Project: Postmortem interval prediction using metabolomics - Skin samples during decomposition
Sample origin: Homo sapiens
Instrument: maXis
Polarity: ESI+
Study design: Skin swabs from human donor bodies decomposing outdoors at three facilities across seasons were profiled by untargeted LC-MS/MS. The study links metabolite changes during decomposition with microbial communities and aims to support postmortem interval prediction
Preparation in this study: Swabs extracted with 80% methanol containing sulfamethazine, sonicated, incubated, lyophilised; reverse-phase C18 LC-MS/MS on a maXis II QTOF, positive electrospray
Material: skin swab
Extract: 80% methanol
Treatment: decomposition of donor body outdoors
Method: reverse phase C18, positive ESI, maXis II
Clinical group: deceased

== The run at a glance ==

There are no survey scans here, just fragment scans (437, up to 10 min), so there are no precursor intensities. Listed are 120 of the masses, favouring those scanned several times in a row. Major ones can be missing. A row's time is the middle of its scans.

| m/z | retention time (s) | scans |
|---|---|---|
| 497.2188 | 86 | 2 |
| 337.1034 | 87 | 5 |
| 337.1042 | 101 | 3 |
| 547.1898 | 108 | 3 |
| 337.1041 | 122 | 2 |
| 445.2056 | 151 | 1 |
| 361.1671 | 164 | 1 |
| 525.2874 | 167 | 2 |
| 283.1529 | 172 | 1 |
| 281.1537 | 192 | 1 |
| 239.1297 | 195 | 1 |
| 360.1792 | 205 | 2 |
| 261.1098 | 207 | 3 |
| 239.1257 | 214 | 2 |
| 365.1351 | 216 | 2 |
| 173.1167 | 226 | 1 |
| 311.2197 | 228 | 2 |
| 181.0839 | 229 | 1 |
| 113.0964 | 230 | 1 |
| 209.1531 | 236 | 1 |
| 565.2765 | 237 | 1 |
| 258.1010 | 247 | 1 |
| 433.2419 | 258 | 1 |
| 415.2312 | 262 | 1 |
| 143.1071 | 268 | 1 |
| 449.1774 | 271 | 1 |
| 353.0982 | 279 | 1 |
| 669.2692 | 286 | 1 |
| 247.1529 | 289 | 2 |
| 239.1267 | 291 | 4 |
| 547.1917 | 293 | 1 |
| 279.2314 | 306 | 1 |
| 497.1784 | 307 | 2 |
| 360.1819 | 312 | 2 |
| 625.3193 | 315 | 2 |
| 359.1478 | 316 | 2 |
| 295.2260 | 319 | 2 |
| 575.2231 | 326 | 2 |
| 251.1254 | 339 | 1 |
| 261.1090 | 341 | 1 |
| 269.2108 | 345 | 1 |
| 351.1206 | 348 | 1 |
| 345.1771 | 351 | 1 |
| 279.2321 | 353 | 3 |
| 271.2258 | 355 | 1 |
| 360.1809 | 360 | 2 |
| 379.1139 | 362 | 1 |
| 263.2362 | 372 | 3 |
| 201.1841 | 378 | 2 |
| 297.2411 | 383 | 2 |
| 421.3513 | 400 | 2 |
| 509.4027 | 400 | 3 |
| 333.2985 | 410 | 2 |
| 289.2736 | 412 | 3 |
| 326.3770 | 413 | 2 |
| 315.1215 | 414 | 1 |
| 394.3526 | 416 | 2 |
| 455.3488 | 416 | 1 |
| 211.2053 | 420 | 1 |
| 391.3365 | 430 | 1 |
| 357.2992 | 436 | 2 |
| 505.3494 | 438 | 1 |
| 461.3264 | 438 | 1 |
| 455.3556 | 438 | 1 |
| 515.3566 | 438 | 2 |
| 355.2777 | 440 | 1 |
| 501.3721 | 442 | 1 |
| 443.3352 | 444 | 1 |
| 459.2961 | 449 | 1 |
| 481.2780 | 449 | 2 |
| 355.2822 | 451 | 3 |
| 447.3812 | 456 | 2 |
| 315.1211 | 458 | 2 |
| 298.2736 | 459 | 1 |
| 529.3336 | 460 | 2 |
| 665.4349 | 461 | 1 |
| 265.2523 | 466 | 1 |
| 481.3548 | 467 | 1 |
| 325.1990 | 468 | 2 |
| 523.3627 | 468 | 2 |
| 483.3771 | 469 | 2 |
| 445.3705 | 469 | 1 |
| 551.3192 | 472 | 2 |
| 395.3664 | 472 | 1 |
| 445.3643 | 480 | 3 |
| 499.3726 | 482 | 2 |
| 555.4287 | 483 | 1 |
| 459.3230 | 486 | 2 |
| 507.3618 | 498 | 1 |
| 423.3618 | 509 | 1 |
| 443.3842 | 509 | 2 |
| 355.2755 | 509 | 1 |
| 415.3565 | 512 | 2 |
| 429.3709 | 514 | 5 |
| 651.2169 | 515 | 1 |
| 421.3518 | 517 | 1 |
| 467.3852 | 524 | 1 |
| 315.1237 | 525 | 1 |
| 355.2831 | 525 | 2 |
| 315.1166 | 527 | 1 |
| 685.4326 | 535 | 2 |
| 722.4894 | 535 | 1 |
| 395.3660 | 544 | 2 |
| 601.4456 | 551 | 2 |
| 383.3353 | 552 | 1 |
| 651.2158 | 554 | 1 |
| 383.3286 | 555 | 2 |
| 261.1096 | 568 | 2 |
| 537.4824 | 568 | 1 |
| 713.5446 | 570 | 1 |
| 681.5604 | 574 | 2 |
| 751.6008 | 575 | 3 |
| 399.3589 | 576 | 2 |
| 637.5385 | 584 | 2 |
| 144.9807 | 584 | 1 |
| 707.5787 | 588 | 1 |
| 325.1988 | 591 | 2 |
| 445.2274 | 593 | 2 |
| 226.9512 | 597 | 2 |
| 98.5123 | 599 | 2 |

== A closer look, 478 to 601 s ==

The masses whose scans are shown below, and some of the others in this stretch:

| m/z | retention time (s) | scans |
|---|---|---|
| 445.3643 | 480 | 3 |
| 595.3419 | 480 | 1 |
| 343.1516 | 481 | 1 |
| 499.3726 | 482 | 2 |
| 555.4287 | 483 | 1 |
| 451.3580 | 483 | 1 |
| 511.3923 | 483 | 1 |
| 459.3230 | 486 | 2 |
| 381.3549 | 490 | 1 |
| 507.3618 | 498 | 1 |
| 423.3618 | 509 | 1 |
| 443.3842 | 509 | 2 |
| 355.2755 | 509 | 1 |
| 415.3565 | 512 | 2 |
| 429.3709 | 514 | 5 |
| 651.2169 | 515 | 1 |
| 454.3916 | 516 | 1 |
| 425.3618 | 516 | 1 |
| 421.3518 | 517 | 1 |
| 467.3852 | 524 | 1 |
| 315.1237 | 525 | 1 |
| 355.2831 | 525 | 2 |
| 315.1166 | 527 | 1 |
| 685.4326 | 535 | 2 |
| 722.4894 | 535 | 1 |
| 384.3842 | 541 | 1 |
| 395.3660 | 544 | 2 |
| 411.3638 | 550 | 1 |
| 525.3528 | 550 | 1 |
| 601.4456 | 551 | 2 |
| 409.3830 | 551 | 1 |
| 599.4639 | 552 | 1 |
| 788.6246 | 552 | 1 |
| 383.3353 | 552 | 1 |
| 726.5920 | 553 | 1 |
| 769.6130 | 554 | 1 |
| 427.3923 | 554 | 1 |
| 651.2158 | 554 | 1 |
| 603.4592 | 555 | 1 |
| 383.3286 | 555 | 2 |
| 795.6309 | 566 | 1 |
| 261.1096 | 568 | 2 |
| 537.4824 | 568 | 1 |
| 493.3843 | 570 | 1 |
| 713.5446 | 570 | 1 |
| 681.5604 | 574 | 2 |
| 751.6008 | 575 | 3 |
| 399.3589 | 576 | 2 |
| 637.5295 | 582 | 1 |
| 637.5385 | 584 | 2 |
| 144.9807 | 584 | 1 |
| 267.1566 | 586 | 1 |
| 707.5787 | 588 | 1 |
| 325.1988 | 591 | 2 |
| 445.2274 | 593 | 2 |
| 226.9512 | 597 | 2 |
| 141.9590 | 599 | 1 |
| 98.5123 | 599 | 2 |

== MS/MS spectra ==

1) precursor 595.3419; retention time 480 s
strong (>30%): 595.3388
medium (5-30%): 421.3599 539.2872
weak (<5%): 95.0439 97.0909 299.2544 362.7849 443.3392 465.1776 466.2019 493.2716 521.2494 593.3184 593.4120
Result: Ion formula probably C30H52NaO10+. Another ion of the same compound would help confirm this.

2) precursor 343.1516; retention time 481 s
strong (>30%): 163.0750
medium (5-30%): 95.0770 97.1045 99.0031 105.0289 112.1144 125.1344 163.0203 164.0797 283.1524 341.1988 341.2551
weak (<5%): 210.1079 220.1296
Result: [M+H]+ of C20H22O5, probably Di(propylene glycol) dibenzoate, CC(COCC(C)OC(=O)c1ccccc1)OC(=O)c1ccccc1. A better scan would help confirm this.
Peak assignments: 163.0750 C10H11O2+ (piece *CC(C)OC(=O)c1ccccc1)
Ranked candidates for C20H22O5 [M+H]+: Di(propylene glycol) dibenzoate, CC(COCC(C)OC(=O)c1ccccc1)OC(=O)c1ccccc1, p=0.78; 2-(2-benzoyloxypropoxy)propyl benzoate, CC(COC(=O)c1ccccc1)OCC(C)OC(=O)c1ccccc1, p=0.03; 3-(3-benzoyloxypropoxy)propyl benzoate, O=C(OCCCOCCCOC(=O)c1ccccc1)c1ccccc1, p=0.03; not listed, p=0.16

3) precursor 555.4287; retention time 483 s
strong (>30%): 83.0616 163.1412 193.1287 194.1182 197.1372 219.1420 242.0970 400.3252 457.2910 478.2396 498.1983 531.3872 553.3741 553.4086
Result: By mass alone: 83.0616 C4H7N2+.

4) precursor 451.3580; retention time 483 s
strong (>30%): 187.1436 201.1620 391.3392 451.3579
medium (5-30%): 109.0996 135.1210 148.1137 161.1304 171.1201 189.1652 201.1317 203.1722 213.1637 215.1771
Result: Ion formula probably C31H47O2+.

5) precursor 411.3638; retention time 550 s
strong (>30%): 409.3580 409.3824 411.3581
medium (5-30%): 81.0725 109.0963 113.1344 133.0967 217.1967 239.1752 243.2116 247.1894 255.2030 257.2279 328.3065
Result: Ion formula probably C29H47O+. A better scan would help confirm this. Some main peaks are unassigned, so the spectrum may be mixed.

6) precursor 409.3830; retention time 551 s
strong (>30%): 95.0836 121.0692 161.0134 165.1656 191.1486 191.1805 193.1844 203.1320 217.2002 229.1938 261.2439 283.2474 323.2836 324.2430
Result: Ion formula probably C30H49+. Another ion of the same compound would help confirm this. Some main peaks are unassigned, so the spectrum may be mixed.

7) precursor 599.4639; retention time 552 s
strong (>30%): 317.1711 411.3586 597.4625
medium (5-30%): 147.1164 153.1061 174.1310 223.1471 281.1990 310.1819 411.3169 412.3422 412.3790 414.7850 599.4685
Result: Ion formula probably C38H63O5+. A better scan would help confirm this. Some main peaks are unassigned, so the spectrum may be mixed.

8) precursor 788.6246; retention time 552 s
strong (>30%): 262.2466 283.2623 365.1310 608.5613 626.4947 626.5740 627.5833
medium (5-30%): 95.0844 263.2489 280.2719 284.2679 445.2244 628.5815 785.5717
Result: Mass differences fit C6H10O5 to 626.5740, C6H12O6 to 608.5613.

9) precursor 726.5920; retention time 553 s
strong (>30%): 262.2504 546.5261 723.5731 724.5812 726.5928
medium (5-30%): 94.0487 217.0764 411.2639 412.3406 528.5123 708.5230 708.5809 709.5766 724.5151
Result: The ion is C42H80NO8+. A better scan would help confirm this.

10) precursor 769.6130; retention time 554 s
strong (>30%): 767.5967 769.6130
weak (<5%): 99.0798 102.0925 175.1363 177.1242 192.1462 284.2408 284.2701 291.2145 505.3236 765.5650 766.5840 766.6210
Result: Ion formula probably C43H86NaO9+. Another ion of the same compound would help confirm this.

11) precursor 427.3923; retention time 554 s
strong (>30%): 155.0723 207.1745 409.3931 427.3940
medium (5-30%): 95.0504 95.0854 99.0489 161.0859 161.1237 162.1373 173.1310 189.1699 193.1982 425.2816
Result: Ion formula probably C30H51O+. A better scan would help confirm this. Some main peaks are unassigned, so the spectrum may be mixed.

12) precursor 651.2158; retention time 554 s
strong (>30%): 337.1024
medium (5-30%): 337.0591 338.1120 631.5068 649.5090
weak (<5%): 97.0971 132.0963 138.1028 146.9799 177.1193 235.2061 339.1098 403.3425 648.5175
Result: The ion is C36H36NaO10+. A better scan would help confirm this.

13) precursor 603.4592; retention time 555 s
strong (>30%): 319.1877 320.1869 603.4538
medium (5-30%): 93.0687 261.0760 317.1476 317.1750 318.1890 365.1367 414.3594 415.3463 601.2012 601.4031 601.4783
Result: Ion formula probably C35H64NaO6+. Another ion of the same compound would help confirm this.

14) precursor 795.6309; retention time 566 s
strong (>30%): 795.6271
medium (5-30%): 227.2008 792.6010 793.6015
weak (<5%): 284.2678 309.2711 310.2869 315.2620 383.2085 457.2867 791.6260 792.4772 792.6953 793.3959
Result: Ion formula probably C45H88NaO9+. Another ion of the same compound would help confirm this.

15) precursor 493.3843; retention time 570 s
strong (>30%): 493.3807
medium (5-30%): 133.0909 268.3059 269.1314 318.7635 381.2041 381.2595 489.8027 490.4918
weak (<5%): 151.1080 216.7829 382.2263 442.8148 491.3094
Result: Ion formula probably C28H54NaO5+. A better scan would help confirm this.

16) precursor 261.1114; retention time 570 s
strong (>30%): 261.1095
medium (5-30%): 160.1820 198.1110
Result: The ion is C13H18NaO4+. Another ion of the same compound would help confirm this.

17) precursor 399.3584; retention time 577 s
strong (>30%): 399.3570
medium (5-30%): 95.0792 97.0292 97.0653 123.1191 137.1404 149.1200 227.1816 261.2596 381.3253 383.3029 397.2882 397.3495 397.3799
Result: Unassigned.

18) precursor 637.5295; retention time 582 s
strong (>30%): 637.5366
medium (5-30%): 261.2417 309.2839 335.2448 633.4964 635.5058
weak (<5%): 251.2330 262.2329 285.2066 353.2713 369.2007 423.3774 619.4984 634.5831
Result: Ion formula probably C39H71O6+. What was isolated is the M+2 isotope of that ion.

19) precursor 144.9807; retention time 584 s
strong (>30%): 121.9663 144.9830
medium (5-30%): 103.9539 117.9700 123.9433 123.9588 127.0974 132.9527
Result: Probably not a sample metabolite as such: iron adduct ion, FeC3H7NO2+. A better scan would help confirm this.

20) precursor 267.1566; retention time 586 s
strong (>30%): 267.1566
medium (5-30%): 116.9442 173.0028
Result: Ion formula probably C15H23O4+. A better scan would help confirm this.

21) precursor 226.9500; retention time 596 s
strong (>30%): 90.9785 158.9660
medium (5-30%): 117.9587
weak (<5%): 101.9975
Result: Likely salt cluster ion. A better scan would help confirm this.

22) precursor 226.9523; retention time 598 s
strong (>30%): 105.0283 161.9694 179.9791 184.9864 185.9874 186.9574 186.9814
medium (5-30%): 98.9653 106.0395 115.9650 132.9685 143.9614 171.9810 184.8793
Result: Likely salt cluster ion. A better scan would help confirm this.

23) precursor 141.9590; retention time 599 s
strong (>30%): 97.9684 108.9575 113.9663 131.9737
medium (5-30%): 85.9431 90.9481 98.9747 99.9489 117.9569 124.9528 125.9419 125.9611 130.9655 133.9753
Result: Likely inorganic or metal-containing ion.

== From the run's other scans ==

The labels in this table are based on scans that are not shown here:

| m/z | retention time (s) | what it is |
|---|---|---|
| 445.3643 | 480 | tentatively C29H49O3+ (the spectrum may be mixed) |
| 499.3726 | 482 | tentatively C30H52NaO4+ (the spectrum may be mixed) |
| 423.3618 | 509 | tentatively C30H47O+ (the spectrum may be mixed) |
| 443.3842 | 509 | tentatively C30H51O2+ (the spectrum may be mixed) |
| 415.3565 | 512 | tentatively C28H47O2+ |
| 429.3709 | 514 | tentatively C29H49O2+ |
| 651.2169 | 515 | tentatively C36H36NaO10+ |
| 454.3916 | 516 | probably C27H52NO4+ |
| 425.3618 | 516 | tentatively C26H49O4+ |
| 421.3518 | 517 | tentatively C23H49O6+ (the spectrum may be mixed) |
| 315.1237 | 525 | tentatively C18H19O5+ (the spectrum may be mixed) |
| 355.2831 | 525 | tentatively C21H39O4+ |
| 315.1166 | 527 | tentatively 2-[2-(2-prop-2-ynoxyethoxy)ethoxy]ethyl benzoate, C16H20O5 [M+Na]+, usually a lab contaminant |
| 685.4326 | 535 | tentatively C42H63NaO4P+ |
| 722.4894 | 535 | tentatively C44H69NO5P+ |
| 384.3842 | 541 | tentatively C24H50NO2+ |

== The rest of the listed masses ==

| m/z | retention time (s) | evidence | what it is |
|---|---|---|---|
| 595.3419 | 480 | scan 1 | tentatively C30H52NaO10+ |
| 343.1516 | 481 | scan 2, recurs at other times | likely Di(propylene glycol) dibenzoate, C20H22O5 [M+H]+, usually a lab contaminant (perhaps background, or a peak's tail) |
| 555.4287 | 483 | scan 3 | unknown |
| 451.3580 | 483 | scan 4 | tentatively C31H47O2+ |
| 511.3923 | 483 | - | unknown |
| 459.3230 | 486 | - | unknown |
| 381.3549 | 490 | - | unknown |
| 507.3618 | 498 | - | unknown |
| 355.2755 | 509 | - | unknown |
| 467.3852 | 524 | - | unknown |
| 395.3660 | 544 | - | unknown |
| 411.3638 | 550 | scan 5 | tentatively C29H47O+ (the spectrum may be mixed) |
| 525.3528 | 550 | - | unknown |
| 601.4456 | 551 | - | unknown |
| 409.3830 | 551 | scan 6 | tentatively C30H49+ (the spectrum may be mixed) |
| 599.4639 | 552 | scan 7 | tentatively C38H63O5+ (the spectrum may be mixed) |
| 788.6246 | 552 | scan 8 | unknown |
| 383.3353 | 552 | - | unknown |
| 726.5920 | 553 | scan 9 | probably C42H80NO8+ |
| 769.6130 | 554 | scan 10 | tentatively C43H86NaO9+ |
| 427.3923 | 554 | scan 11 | tentatively C30H51O+ (the spectrum may be mixed) |
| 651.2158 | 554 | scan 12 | probably C36H36NaO10+ |
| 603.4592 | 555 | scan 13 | tentatively C35H64NaO6+ |
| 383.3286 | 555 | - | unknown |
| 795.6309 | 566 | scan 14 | tentatively C45H88NaO9+ |
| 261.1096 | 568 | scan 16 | probably C13H18NaO4+ |
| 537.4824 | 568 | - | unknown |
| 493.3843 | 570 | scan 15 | tentatively C28H54NaO5+ |
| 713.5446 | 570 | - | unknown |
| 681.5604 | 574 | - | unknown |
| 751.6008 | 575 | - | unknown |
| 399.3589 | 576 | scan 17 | unknown |
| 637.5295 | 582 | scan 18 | perhaps an isotope peak of C39H71O6+ |
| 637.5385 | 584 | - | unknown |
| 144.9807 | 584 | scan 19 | probably an iron adduct ion |
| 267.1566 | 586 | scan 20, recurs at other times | tentatively C15H23O4+ (perhaps background, or a peak's tail) |
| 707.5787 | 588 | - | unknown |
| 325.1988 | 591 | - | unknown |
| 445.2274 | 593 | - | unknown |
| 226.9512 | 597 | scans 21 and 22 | probably a salt cluster ion |
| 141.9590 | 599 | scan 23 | probably an inorganic or metal-containing ion |
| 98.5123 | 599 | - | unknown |